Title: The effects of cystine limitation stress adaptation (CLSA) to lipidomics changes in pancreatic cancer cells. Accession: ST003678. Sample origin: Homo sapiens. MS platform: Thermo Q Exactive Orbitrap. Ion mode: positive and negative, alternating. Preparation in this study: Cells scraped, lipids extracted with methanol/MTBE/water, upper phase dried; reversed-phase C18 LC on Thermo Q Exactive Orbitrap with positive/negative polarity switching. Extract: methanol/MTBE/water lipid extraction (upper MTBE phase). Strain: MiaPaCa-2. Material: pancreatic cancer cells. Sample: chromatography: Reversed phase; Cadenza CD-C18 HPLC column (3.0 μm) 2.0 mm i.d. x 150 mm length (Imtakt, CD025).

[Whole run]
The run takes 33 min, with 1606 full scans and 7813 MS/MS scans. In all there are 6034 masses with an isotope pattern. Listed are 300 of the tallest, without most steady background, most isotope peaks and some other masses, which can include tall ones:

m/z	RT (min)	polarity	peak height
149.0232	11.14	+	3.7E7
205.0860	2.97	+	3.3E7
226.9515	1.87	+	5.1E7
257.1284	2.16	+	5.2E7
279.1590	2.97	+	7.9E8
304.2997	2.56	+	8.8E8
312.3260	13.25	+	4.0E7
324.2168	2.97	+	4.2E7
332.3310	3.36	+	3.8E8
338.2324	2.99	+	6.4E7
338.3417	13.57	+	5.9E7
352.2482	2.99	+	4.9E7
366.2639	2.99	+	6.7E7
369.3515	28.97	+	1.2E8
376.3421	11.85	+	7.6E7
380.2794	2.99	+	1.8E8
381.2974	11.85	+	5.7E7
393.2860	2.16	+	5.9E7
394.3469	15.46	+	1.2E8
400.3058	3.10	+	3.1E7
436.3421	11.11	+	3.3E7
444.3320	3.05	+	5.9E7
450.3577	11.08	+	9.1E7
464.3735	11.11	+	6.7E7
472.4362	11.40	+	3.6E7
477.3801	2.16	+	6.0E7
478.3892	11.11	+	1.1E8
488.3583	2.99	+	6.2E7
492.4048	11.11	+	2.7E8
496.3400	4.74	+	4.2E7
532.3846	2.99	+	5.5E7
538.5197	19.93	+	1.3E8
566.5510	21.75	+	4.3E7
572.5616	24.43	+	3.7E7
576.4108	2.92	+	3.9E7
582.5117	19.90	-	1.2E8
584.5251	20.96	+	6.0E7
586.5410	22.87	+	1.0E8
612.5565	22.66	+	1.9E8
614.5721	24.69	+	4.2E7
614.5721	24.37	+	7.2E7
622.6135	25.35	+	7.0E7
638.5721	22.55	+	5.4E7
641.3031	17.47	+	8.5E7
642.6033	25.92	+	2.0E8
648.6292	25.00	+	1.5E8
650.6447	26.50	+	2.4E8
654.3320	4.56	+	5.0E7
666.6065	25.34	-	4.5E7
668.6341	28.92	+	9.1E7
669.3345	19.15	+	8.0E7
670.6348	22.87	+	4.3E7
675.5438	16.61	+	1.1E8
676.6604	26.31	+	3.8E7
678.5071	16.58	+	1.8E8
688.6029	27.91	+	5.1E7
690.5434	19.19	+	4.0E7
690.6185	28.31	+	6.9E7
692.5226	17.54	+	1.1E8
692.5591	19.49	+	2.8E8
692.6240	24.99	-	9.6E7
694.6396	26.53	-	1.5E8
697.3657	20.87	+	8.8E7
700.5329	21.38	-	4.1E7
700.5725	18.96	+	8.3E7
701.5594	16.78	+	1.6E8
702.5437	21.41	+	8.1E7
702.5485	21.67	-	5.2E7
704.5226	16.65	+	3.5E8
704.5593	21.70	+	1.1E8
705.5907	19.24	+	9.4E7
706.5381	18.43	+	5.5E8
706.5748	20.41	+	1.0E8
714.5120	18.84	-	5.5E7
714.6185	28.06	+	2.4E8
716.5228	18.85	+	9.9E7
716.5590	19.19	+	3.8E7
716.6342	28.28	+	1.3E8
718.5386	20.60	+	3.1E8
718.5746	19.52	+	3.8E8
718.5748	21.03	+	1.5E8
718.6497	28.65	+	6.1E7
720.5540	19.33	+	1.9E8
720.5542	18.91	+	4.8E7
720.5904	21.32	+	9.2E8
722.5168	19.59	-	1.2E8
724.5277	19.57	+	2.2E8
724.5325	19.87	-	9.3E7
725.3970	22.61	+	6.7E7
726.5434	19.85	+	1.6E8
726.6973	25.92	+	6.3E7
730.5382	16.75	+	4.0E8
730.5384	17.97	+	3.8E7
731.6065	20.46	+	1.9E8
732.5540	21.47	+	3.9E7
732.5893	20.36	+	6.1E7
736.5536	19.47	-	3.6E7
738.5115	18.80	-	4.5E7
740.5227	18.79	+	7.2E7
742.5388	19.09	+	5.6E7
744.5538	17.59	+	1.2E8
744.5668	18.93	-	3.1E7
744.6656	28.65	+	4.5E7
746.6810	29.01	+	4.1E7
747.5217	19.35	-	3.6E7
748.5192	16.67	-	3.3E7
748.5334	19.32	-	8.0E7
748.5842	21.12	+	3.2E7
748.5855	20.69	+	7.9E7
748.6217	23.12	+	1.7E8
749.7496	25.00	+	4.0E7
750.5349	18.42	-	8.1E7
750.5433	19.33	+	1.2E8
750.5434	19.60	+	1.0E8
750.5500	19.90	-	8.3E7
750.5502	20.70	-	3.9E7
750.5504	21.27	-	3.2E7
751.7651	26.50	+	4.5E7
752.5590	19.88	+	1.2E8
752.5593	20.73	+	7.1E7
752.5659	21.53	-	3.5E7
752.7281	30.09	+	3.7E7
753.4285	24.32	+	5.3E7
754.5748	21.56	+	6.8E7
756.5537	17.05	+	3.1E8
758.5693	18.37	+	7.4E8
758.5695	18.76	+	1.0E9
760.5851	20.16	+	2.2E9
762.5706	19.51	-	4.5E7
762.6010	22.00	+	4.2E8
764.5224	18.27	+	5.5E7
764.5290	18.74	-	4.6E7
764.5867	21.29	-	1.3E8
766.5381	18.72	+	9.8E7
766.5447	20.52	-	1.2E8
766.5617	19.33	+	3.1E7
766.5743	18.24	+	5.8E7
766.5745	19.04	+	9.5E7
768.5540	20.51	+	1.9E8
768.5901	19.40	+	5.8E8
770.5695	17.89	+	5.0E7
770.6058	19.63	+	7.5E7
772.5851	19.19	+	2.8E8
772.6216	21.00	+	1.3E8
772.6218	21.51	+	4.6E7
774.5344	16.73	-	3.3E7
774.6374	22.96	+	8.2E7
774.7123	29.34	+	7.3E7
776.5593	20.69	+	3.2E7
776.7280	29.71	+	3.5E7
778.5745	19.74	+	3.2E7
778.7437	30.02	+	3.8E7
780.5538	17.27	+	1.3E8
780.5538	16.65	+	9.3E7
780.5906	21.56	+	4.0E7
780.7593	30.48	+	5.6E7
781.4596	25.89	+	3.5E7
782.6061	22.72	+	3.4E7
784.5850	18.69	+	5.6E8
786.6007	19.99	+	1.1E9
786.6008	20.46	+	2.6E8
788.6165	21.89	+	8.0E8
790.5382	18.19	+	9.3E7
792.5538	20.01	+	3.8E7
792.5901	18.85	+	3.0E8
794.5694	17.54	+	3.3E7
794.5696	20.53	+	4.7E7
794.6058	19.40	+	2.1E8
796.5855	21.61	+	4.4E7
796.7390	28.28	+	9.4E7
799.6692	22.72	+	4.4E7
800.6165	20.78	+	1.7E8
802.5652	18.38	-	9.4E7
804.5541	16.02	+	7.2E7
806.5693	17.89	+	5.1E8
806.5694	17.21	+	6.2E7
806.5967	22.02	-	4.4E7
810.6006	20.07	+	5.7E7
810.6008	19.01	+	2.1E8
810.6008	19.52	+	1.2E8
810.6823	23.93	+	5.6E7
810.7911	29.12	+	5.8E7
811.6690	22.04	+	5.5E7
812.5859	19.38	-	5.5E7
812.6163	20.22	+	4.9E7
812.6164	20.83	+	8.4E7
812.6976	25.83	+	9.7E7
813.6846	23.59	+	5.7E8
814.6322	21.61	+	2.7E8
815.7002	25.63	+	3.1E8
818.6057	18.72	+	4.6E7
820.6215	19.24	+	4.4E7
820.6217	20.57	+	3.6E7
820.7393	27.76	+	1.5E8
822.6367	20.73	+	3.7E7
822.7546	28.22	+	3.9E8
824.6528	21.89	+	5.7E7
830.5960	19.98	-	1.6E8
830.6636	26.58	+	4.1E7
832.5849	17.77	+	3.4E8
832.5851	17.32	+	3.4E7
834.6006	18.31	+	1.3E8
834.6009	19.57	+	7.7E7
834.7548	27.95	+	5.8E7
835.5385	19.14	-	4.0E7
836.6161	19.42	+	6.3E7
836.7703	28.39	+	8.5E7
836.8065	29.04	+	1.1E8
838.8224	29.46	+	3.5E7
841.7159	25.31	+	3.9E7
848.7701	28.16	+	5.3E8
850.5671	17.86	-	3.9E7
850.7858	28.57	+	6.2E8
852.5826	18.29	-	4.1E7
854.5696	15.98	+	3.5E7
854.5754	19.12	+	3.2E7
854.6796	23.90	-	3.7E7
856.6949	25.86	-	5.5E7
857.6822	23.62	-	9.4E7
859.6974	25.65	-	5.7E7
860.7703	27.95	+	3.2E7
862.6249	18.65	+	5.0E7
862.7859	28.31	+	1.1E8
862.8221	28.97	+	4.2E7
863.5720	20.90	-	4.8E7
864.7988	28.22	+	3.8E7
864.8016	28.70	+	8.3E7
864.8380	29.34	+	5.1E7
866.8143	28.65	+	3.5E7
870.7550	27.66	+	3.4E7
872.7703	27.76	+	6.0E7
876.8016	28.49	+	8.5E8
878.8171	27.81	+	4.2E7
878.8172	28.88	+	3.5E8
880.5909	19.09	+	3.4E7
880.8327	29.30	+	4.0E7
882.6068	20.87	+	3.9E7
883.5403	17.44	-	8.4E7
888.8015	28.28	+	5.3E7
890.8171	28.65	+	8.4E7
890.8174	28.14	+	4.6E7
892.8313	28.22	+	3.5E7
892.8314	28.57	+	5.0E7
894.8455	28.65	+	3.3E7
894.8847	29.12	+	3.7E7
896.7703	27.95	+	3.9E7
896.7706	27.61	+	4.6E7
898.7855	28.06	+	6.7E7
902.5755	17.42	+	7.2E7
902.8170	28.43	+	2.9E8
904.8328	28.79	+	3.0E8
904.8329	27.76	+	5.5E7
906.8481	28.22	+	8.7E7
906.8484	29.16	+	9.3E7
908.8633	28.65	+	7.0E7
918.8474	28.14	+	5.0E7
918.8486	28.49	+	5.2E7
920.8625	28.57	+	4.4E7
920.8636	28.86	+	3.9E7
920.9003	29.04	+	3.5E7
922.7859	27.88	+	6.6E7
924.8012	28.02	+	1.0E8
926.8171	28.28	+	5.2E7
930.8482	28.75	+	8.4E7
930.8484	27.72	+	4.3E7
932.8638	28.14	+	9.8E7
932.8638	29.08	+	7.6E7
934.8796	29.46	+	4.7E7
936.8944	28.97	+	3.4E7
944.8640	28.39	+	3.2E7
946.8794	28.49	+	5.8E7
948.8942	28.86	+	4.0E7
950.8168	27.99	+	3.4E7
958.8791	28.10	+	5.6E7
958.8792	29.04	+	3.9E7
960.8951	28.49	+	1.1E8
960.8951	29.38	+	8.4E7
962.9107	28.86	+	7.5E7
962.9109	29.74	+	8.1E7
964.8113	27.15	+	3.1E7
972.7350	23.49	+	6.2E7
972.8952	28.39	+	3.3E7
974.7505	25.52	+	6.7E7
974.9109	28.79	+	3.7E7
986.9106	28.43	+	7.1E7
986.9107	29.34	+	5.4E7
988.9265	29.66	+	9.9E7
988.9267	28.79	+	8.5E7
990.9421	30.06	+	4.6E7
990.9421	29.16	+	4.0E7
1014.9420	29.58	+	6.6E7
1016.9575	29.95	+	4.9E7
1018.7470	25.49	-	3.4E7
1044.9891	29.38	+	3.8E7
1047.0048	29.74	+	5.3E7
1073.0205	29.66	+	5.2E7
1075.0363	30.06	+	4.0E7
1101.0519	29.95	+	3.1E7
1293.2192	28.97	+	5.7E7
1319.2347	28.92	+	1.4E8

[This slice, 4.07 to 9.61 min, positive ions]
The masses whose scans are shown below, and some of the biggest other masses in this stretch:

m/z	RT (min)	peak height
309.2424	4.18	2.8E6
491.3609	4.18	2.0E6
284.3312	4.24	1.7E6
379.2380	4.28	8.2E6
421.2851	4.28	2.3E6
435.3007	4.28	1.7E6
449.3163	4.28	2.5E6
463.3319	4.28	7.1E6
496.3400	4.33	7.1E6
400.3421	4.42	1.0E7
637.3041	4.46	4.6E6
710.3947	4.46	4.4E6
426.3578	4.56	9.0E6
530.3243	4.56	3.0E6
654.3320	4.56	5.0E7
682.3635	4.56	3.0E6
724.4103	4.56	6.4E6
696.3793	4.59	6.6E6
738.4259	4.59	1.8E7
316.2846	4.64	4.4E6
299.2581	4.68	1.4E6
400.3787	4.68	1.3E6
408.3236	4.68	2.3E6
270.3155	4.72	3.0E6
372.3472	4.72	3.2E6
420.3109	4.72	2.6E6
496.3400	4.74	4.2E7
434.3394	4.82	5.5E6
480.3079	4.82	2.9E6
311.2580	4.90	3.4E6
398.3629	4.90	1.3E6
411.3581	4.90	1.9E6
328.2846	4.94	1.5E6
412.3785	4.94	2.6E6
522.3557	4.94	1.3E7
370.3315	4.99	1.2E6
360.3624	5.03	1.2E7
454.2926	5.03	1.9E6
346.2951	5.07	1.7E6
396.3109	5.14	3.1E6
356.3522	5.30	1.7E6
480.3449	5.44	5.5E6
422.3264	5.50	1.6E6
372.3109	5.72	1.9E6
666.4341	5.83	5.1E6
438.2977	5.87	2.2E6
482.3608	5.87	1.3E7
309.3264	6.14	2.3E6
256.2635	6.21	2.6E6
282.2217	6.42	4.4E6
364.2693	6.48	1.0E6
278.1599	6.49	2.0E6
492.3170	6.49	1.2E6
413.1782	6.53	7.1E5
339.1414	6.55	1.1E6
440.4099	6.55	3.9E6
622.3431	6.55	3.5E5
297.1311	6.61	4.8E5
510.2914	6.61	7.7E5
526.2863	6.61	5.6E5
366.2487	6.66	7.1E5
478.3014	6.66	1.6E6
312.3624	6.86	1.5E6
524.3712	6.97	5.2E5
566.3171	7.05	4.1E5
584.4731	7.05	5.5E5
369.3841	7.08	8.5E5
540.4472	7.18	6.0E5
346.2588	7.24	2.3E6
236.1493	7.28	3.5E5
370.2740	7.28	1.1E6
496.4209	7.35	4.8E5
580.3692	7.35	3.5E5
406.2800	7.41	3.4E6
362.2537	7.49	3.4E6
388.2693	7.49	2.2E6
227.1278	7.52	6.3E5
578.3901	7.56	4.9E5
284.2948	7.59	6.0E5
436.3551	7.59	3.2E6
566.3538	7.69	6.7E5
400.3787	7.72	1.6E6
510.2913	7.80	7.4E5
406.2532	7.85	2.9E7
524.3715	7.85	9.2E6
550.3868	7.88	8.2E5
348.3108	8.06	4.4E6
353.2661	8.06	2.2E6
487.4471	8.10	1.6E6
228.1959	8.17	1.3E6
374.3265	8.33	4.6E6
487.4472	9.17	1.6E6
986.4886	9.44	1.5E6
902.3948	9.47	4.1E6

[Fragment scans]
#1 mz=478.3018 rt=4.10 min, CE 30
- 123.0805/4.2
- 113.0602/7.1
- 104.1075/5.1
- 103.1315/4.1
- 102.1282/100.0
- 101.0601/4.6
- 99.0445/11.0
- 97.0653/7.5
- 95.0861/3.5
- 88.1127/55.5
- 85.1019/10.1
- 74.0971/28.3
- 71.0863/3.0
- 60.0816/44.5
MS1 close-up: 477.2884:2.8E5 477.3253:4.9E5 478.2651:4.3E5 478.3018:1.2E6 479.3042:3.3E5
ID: Small ions: 113.0602 C6H9O2+, 104.1075 C5H14NO+, 102.1282 C6H16N+, 99.0445 C5H7O2+, 97.0653 C6H9O+, 88.1127 C5H14N+, 85.1019 C6H13+, 74.0971 C4H12N+.

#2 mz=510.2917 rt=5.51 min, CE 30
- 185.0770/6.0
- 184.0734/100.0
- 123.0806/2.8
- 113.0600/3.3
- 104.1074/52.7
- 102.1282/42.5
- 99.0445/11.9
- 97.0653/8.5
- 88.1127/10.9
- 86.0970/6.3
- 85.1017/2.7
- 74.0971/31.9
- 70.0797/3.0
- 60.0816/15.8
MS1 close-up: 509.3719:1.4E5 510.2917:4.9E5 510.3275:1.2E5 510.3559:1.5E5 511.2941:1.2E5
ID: Small ions: 104.1074 C5H14NO+, 102.1282 C6H16N+, 99.0445 C5H7O2+, 97.0653 C6H9O+, 88.1127 C5H14N+, 86.0970 C5H12N+, 74.0971 C4H12N+. Possible markers: 104.1074 (choline).

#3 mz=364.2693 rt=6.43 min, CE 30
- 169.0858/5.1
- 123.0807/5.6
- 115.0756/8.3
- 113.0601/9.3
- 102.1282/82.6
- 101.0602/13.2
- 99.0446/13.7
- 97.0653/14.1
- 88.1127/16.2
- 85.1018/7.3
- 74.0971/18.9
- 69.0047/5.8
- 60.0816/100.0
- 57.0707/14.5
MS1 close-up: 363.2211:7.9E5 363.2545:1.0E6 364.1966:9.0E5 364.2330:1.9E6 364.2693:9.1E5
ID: Tentative composition C18H38NO6+. (p = 0.88) The spectrum may be mixed.
Peak formulas, by exact mass: 57.0707 = C4H9+; 85.1018 = C6H13+; 97.0653 = C6H9O+; 99.0446 = C5H7O2+; 101.0602 = C5H9O2+; 113.0601 = C6H9O2+; 115.0756 = C6H11O2+; 123.0807 = C8H11O+; 169.0858 = C9H13O3+

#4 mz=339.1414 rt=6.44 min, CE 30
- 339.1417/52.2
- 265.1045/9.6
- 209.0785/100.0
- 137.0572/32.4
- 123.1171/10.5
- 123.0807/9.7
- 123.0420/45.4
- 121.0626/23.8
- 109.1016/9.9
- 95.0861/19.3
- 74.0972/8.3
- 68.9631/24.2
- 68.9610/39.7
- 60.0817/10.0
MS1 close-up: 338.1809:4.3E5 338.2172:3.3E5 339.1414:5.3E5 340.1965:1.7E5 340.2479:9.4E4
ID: Tentative composition C15H24NaO7+. (p = 0.77).
Peak formulas, by exact mass: 95.0861 = C7H11+; 109.1016 = C8H13+; 121.0626 = C6H10NaO+; 123.0420 = C5H8NaO2+; 123.0807 = C8H11O+; 123.1171 = C9H15+; 137.0572 = C6H10NaO2+; 209.0785 = C9H14NaO4+; 265.1045 = C12H18NaO5+ loss of C3H6O2; 339.1417 = C15H24NaO7+ precursor

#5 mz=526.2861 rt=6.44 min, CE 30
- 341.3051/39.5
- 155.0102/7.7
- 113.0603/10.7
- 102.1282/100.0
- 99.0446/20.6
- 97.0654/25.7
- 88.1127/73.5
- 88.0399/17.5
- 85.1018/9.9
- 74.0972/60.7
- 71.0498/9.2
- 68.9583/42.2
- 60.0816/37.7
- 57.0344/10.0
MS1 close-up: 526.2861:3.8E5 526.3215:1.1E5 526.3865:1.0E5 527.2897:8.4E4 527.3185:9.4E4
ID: Formula candidates: C23H44NO12+, score 0.76. If C23H44NO12+: assigned product ions: 341.3051 C21H41O3+, 113.0603 C6H9O2+, 99.0446 C5H7O2+, 97.0654 C6H9O+, 85.1018 C6H13+, 71.0498 C4H7O+, 57.0344 C3H5O+.

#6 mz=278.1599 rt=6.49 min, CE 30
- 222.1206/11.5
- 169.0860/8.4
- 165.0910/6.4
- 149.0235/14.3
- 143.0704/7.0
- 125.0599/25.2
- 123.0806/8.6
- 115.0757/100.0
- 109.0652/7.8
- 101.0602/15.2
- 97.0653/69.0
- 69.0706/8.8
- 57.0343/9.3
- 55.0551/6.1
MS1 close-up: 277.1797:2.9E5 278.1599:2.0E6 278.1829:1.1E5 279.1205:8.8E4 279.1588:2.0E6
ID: Ion C12H24NO6+, likely [M+NH4]+ of C12H20O6; structure open. (p = 0.80).
Peak formulas, by exact mass: 55.0551 = C4H7+; 57.0343 = C3H5O+; 69.0706 = C5H9+; 97.0653 = C6H9O+; 101.0602 = C5H9O2+; 109.0652 = C7H9O+; 115.0757 = C6H11O2+; 123.0806 = C8H11O+; 125.0599 = C7H9O2+; 143.0704 = C7H11O3+; 149.0235 = C8H5O3+; 165.0910 = C10H13O2+; 169.0860 = C9H13O3+

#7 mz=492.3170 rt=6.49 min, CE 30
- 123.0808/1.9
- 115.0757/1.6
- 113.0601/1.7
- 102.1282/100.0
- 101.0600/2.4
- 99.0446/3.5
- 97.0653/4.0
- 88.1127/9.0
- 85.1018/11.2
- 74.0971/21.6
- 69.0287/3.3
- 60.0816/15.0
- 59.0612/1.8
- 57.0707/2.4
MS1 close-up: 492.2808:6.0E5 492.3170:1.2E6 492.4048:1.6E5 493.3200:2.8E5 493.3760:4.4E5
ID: Formula candidates: C24H46NO9+, score 0.87. If C24H46NO9+: fragments: 97.0653 C6H9O+, 85.1018 C6H13+.

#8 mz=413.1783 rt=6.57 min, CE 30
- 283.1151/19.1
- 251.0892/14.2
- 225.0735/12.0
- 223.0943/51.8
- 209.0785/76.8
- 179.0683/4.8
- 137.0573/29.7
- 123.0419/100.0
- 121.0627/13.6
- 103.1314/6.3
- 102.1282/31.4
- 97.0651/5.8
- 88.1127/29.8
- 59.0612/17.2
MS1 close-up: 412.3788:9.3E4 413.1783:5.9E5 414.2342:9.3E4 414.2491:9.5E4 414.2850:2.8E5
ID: Tentative composition C18H30NaO9+. (p = 0.66).
Peak formulas, by exact mass: 97.0651 = C6H9O+; 121.0627 = C6H10NaO+; 123.0419 = C5H8NaO2+; 137.0573 = C6H10NaO2+; 179.0683 = C8H12NaO3+; 209.0785 = C9H14NaO4+; 223.0943 = C10H16NaO4+; 225.0735 = C9H14NaO5+; 251.0892 = C11H16NaO5+; 283.1151 = C12H20NaO6+

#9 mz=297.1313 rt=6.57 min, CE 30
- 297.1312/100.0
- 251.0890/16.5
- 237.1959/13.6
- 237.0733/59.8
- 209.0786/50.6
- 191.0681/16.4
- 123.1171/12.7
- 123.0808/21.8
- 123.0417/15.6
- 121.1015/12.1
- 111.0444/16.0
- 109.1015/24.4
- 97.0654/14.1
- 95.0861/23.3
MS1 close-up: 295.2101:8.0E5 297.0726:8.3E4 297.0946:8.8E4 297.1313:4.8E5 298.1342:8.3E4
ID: Tentative composition C13H22NaO6+. (p = 0.70).
Peak formulas, by exact mass: 95.0861 = C7H11+; 97.0654 = C6H9O+; 109.1015 = C8H13+; 111.0444 = C6H7O2+; 121.1015 = C9H13+; 123.0417 = C5H8NaO2+; 123.0808 = C8H11O+; 123.1171 = C9H15+; 191.0681 = C9H12NaO3+; 209.0786 = C9H14NaO4+ loss of C4H8O2; 237.0733 = C10H14NaO5+ loss of C3H8O; 251.0890 = C11H16NaO5+ loss of C2H6O; 297.1312 = C13H22NaO6+ precursor

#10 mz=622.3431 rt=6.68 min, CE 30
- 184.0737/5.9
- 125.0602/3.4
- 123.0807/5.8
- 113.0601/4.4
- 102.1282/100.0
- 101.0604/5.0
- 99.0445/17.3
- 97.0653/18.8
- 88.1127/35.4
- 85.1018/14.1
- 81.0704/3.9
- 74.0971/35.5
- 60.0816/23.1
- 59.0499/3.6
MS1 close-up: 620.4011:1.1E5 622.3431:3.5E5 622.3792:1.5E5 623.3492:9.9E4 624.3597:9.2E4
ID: Small ions: 123.0807 C8H11O+, 102.1282 C6H16N+, 101.0604 C5H9O2+, 99.0445 C5H7O2+, 97.0653 C6H9O+, 88.1127 C5H14N+, 85.1018 C6H13+, 74.0971 C4H12N+.

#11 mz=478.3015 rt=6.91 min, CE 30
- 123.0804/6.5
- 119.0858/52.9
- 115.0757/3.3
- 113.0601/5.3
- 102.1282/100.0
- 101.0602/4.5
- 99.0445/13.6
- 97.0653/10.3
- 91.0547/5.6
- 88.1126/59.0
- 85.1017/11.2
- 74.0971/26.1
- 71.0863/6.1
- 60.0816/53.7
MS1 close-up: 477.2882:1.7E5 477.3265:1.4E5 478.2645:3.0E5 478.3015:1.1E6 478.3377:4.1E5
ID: Small ions: 123.0804 C8H11O+, 119.0858 C9H11+, 113.0601 C6H9O2+, 102.1282 C6H16N+, 99.0445 C5H7O2+, 97.0653 C6H9O+, 91.0547 C7H7+, 88.1126 C5H14N+, 85.1017 C6H13+, 74.0971 C4H12N+.

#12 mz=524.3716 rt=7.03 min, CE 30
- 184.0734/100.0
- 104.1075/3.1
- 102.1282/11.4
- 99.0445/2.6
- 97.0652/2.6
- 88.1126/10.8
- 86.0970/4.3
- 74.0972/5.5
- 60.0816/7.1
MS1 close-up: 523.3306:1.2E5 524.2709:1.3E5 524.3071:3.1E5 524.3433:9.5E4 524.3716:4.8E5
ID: The ion is C26H55NO7P+. (p = 1.00). Class: Glycerophospholipids.
Peak formulas, by exact mass: 60.0816 = C3H10N+; 74.0972 = C4H12N+; 86.0970 = C5H12N+; 88.1126 = C5H14N+; 102.1282 = C6H16N+; 184.0734 = C5H15NO4P+

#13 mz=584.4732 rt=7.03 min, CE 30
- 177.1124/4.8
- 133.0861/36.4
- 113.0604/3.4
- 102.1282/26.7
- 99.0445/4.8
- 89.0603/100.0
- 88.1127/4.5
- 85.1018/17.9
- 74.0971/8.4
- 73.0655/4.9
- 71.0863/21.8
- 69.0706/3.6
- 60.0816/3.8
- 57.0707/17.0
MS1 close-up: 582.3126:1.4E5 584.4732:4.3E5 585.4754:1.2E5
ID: The ion is C30H66NO9+. (p = 1.00). Class: Organooxygen compounds.
Peak formulas, by exact mass: 57.0707 = C4H9+; 71.0863 = C5H11+; 73.0655 = C4H9O+; 85.1018 = C6H13+; 89.0603 = C4H9O2+; 99.0445 = C5H7O2+; 133.0861 = C6H13O3+; 177.1124 = C8H17O4+

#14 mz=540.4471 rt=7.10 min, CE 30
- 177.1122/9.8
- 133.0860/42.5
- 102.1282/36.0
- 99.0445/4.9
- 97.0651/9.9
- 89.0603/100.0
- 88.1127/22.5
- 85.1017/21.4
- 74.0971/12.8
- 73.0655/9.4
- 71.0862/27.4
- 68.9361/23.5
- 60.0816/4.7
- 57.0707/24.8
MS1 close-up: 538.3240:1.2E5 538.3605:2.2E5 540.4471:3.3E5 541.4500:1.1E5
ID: Tentative composition C28H62NO8+. The call may need more than this one scan. (p = 0.72).
Peak formulas, by exact mass: 57.0707 = C4H9+; 71.0862 = C5H11+; 73.0655 = C4H9O+; 85.1017 = C6H13+; 97.0651 = C6H9O+; 99.0445 = C5H7O2+

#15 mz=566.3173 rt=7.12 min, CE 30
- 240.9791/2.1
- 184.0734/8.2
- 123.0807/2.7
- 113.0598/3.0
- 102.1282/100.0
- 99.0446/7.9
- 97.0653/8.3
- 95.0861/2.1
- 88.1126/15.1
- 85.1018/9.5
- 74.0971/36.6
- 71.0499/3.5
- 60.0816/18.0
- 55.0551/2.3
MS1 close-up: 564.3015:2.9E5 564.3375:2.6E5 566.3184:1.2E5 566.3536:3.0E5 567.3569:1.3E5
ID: Formula candidates: C26H48NO12+, score 0.77. If C26H48NO12+: peaks explained: 99.0446 C5H7O2+, 97.0653 C6H9O+, 85.1018 C6H13+. The spectrum may be mixed.

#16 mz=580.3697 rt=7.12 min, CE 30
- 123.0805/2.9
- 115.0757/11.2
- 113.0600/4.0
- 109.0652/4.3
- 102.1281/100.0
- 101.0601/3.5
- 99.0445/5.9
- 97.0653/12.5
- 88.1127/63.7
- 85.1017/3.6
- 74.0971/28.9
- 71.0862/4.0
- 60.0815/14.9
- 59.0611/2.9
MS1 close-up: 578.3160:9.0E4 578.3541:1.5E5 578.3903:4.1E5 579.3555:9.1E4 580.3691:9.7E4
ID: Formula candidates: C28H54NO11+, score 0.77. If C28H54NO11+: fragment formulas: 115.0757 C6H11O2+, 109.0652 C7H9O+, 99.0445 C5H7O2+, 97.0653 C6H9O+, 71.0862 C5H11+.

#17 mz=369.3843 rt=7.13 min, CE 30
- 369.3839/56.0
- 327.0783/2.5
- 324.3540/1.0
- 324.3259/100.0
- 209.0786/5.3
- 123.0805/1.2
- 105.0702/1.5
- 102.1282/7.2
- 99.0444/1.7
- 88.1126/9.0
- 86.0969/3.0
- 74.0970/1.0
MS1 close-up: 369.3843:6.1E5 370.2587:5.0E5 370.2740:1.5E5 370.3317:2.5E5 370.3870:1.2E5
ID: Ion C23H49N2O+; neutral C23H48N2O, RDBE 1; structure open.
Peak formulas, by exact mass: 88.1126 = C5H14N+; 102.1282 = C6H16N+; 324.3259 = C21H42NO+ loss of C2H7N; 369.3839 = C23H49N2O+ precursor

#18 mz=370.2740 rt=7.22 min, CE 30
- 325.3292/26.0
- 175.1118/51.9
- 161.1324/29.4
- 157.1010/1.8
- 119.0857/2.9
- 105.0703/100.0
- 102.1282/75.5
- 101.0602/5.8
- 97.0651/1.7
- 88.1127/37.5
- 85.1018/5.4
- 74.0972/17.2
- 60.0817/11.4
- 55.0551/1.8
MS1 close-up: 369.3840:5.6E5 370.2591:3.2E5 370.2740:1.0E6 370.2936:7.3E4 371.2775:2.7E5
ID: Tentative composition C24H36NO2+. (p = 0.74).
Peak formulas, by exact mass: 60.0817 = C3H10N+; 74.0972 = C4H12N+; 85.1018 = C6H13+; 88.1127 = C5H14N+; 101.0602 = C5H9O2+; 102.1282 = C6H16N+; 105.0703 = C8H9+; 161.1324 = C12H17+; 175.1118 = C12H15O+

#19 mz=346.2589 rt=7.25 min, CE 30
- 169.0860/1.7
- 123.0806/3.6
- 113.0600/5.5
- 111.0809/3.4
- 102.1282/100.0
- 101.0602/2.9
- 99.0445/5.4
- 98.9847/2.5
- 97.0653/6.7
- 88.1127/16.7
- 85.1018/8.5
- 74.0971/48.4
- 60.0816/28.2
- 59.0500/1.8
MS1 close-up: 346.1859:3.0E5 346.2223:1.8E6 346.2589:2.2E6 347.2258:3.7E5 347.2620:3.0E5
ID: Tentative composition C18H36NO5+. (p = 0.80) The spectrum may be mixed.
Peak formulas, by exact mass: 60.0816 = C3H10N+; 74.0971 = C4H12N+; 85.1018 = C6H13+; 88.1127 = C5H14N+; 97.0653 = C6H9O+; 99.0445 = C5H7O2+; 102.1282 = C6H16N+; 113.0600 = C6H9O2+

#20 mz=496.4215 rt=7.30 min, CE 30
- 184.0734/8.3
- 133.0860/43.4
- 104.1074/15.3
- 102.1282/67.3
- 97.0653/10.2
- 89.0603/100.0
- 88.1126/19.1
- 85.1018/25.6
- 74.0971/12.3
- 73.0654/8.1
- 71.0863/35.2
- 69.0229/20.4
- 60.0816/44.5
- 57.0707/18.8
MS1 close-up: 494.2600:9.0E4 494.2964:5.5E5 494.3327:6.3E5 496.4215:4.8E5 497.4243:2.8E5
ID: Tentative composition C26H58NO7+. (p = 0.58).
Peak formulas, by exact mass: 57.0707 = C4H9+; 71.0863 = C5H11+; 73.0654 = C4H9O+; 85.1018 = C6H13+; 97.0653 = C6H9O+

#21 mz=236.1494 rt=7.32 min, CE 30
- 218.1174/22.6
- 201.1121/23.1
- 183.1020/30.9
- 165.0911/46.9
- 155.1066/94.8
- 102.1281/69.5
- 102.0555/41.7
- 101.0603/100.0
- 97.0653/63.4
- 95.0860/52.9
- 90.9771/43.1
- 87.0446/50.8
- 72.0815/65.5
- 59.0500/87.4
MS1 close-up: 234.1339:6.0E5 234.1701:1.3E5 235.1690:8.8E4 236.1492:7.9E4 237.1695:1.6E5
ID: The ion is C10H22NO5+. (p = 0.92).
Peak formulas, by exact mass: 59.0500 = C3H7O+; 87.0446 = C4H7O2+; 95.0860 = C7H11+; 97.0653 = C6H9O+; 101.0603 = C5H9O2+; 155.1066 = C9H15O2+; 165.0911 = C10H13O2+; 183.1020 = C10H15O3+ loss of 2 H2O + NH3; 201.1121 = C10H17O4+ loss of H2O + NH3

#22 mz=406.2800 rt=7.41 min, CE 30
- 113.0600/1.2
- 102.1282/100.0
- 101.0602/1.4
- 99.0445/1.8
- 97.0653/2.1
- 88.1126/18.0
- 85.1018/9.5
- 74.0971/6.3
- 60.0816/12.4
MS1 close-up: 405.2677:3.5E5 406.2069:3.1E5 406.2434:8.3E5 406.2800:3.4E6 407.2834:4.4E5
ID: Tentative composition C20H40NO7+. This ion alone may not settle the call. (p = 0.72).
Peak formulas, by exact mass: 60.0816 = C3H10N+; 74.0971 = C4H12N+; 85.1018 = C6H13+; 88.1126 = C5H14N+; 102.1282 = C6H16N+

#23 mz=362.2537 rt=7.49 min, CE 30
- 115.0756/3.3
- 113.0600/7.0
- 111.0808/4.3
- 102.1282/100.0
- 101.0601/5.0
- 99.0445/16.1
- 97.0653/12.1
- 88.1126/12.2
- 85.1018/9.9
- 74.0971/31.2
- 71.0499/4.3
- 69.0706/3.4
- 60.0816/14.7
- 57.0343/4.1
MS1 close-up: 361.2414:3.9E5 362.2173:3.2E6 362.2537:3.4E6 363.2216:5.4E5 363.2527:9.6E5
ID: The ion is C18H36NO6+. (p = 0.92).
Peak formulas, by exact mass: 57.0343 = C3H5O+; 71.0499 = C4H7O+; 85.1018 = C6H13+; 97.0653 = C6H9O+; 99.0445 = C5H7O2+; 101.0601 = C5H9O2+; 111.0808 = C7H11O+; 113.0600 = C6H9O2+

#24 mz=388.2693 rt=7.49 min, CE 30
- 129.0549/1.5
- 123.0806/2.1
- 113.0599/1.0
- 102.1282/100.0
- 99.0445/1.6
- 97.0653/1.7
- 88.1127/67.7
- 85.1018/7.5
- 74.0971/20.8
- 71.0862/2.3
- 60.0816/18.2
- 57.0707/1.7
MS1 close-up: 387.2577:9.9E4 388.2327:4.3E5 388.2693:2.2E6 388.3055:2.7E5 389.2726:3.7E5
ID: Tentative composition C20H38NO6+. (p = 0.81).
Peak formulas, by exact mass: 85.1018 = C6H13+

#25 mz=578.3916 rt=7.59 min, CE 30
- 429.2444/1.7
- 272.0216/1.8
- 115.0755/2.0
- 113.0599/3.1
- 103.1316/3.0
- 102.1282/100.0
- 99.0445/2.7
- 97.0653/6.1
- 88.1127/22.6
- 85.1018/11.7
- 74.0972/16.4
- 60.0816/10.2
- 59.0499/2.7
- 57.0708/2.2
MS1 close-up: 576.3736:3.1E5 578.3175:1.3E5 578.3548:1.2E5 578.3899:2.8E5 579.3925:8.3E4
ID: Small ions: 102.1282 C6H16N+, 97.0653 C6H9O+, 88.1127 C5H14N+, 85.1018 C6H13+, 74.0972 C4H12N+.

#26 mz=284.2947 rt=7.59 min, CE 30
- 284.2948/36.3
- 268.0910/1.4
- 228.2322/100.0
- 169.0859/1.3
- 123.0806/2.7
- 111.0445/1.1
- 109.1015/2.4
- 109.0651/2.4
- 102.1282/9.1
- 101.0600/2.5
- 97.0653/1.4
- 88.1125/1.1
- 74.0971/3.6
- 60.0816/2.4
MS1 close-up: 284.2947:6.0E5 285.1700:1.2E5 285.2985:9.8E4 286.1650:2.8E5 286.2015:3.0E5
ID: Ion C18H38NO+, likely [M+H]+ of C18H37NO; structure open. (p = 0.93).
Peak formulas, by exact mass: 102.1282 = C6H16N+; 228.2322 = C14H30NO+ loss of C4H8; 284.2948 = C18H38NO+ precursor

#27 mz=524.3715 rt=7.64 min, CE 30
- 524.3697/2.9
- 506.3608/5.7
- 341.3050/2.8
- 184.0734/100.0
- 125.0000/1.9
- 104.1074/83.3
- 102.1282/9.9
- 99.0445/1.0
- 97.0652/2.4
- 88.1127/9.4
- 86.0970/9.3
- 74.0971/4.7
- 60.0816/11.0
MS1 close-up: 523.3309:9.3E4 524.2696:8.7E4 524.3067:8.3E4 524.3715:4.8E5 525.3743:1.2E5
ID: Fragments are those of a lysophosphatidylcholine. Mass fits LPC 18:0, C26H54NO7P, as [M+H]+.
Peak formulas, by exact mass: 60.0816 = C3H10N+; 74.0971 = C4H12N+; 86.0970 = C5H12N+; 88.1127 = C5H14N+; 102.1282 = C6H16N+; 104.1074 = C5H14NO+; 184.0734 = C5H15NO4P+; 506.3608 = C26H53NO6P+ loss of H2O; 524.3697 = C26H55NO7P+ precursor

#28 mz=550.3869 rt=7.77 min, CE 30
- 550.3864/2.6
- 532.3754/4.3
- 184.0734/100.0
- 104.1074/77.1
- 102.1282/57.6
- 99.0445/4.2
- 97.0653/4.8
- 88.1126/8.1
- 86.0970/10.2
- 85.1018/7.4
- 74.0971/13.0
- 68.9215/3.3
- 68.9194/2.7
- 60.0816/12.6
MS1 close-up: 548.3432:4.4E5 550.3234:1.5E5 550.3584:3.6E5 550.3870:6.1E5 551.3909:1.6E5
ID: lysophosphatidylcholine; LPC 20:1; C28H56NO7P; [M+H]+.
Peak formulas, by exact mass: 60.0816 = C3H10N+; 74.0971 = C4H12N+; 85.1018 = C6H13+; 86.0970 = C5H12N+; 88.1126 = C5H14N+; 97.0653 = C6H9O+; 99.0445 = C5H7O2+; 102.1282 = C6H16N+; 104.1074 = C5H14NO+; 184.0734 = C5H15NO4P+; 532.3754 = C28H55NO6P+ loss of H2O; 550.3864 = C28H57NO7P+ precursor

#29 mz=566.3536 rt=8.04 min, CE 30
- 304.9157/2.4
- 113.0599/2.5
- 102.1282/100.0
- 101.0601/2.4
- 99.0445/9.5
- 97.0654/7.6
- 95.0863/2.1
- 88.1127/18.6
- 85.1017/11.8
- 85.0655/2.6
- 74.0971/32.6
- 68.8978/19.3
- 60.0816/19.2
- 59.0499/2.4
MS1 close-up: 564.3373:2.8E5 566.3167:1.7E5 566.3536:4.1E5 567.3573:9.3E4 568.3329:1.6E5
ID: Formula candidates: C27H52NO11+, score 0.75. If C27H52NO11+: assigned product ions: 99.0445 C5H7O2+, 97.0654 C6H9O+, 85.1017 C6H13+.

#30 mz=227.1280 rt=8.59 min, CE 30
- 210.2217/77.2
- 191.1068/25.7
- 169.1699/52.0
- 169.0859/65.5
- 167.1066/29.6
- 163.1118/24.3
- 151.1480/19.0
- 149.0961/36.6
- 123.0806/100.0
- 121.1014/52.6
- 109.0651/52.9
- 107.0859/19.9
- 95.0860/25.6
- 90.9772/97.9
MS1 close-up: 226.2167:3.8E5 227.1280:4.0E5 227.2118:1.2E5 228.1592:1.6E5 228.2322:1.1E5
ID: Ion C12H19O4+, likely [M+H]+ of C12H18O4; structure open. (p = 0.93).
Peak formulas, by exact mass: 95.0860 = C7H11+; 107.0859 = C8H11+; 109.0651 = C7H9O+; 121.1014 = C9H13+; 123.0806 = C8H11O+; 149.0961 = C10H13O+ loss of C2H6O3; 163.1118 = C11H15O+ loss of CH2O2 + H2O; 167.1066 = C10H15O2+ loss of C2H4O2; 169.0859 = C9H13O3+ loss of C3H6O; 191.1068 = C12H15O2+ loss of 2 H2O

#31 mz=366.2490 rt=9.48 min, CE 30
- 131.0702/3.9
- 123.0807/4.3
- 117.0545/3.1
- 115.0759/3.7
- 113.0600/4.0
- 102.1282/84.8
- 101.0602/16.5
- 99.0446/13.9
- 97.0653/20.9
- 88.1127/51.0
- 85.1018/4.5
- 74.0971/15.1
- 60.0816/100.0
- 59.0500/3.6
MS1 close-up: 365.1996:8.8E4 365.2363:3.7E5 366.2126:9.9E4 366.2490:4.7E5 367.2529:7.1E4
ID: Tentative composition C17H36NO7+. (p = 0.79).
Peak formulas, by exact mass: 85.1018 = C6H13+; 97.0653 = C6H9O+; 99.0446 = C5H7O2+; 101.0602 = C5H9O2+; 123.0807 = C8H11O+

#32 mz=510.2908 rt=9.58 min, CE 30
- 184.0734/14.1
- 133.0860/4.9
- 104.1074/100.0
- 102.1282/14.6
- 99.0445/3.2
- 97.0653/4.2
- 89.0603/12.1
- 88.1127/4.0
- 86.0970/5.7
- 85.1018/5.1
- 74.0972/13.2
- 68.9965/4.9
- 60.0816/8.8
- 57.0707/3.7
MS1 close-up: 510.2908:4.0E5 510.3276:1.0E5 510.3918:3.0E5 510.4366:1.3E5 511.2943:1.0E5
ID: Formula candidates: C23H44NO11+, score 0.91. If C23H44NO11+: assigned product ions: 133.0860 C6H13O3+, 97.0653 C6H9O+, 89.0603 C4H9O2+, 85.1018 C6H13+, 68.9965 C3HO2+. The spectrum may be mixed.

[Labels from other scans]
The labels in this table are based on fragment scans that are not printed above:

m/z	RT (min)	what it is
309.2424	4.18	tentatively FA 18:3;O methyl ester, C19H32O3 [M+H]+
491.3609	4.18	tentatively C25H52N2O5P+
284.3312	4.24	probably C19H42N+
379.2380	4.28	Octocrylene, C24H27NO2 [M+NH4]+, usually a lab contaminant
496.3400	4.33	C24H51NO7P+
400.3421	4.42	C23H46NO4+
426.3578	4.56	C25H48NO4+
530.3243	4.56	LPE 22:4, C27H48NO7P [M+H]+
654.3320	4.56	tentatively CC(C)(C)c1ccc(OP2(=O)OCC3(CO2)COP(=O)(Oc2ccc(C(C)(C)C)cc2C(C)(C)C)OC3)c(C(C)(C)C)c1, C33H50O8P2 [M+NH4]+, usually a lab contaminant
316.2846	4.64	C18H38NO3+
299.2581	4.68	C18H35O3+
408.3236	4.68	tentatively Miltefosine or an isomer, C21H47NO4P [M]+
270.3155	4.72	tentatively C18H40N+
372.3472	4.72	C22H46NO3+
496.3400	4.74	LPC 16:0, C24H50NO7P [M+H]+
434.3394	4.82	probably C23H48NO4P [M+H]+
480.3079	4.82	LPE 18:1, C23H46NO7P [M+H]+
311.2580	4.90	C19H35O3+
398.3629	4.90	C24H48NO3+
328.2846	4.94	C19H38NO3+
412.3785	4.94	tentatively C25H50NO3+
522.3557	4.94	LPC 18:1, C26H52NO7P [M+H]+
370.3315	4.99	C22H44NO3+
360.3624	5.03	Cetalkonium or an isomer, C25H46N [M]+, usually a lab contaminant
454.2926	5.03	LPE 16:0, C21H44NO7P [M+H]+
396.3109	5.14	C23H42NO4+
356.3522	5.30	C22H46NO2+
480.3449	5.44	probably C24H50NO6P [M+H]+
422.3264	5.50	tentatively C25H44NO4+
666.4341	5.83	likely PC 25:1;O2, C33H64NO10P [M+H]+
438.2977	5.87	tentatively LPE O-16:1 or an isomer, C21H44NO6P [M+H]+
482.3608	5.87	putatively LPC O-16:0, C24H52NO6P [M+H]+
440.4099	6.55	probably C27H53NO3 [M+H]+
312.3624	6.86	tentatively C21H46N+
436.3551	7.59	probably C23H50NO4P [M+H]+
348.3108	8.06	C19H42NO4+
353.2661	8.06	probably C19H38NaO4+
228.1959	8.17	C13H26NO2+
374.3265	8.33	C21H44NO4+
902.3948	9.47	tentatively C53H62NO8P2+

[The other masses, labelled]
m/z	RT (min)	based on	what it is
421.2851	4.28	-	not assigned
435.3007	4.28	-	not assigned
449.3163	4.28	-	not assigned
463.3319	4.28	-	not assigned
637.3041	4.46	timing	probably [M+H]+ of the molecule that gives 654.3320 (C33H50O8P2), usually a lab contaminant
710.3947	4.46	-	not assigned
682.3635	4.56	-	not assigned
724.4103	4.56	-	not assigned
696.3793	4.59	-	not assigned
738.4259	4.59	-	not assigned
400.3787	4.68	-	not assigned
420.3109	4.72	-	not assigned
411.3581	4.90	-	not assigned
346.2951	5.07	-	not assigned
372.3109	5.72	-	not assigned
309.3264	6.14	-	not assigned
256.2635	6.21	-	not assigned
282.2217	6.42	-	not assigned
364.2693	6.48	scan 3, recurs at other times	tentatively C18H38NO6+ (the spectrum may be mixed) (perhaps background, or a peak's tail)
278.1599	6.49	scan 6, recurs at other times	probably C12H20O6 [M+NH4]+ (perhaps background, or a peak's tail)
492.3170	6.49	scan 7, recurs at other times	not assigned (perhaps background, or a peak's tail)
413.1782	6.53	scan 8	tentatively C18H30NaO9+
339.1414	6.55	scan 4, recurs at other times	tentatively C15H24NaO7+ (perhaps background, or a peak's tail)
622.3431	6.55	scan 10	not assigned
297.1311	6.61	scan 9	tentatively C13H22NaO6+
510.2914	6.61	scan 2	not assigned
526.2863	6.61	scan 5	not assigned
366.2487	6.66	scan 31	tentatively C17H36NO7+
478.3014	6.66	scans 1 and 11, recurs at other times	not assigned (perhaps background, or a peak's tail)
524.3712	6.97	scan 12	C26H55NO7P+
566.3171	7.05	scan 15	not assigned
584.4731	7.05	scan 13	C30H66NO9+
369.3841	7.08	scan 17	C23H49N2O+
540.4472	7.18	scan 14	tentatively C28H62NO8+
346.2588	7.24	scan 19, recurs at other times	tentatively C18H36NO5+ (the spectrum may be mixed) (perhaps background, or a peak's tail)
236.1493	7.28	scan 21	C10H22NO5+
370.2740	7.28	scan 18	tentatively C24H36NO2+
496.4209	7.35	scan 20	tentatively C26H58NO7+
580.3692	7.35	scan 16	not assigned
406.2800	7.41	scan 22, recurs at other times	tentatively C20H40NO7+ (perhaps background, or a peak's tail)
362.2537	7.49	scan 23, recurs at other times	C18H36NO6+ (perhaps background, or a peak's tail)
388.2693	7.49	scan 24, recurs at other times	tentatively C20H38NO6+ (perhaps background, or a peak's tail)
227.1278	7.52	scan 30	probably C12H18O4 [M+H]+
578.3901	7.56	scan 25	not assigned
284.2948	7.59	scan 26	probably C18H37NO [M+H]+
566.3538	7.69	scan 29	not assigned
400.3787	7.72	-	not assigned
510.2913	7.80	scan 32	not assigned
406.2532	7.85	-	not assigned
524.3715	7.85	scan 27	LPC 18:0, C26H54NO7P [M+H]+
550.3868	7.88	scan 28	LPC 20:1, C28H56NO7P [M+H]+
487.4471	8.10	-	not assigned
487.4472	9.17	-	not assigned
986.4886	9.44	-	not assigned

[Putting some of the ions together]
- At 4.56 min, 2 masses probably come from one molecule, tentatively CC(C)(C)c1ccc(OP2(=O)OCC3(CO2)COP(=O)(Oc2ccc(C(C)(C)C)cc2C(C)(C)C)OC3)c(C(C)(C)C)c1 (C33H50O8P2), usually a lab contaminant: 654.3320 [M+NH4]+ and 637.3041 [M+H]+.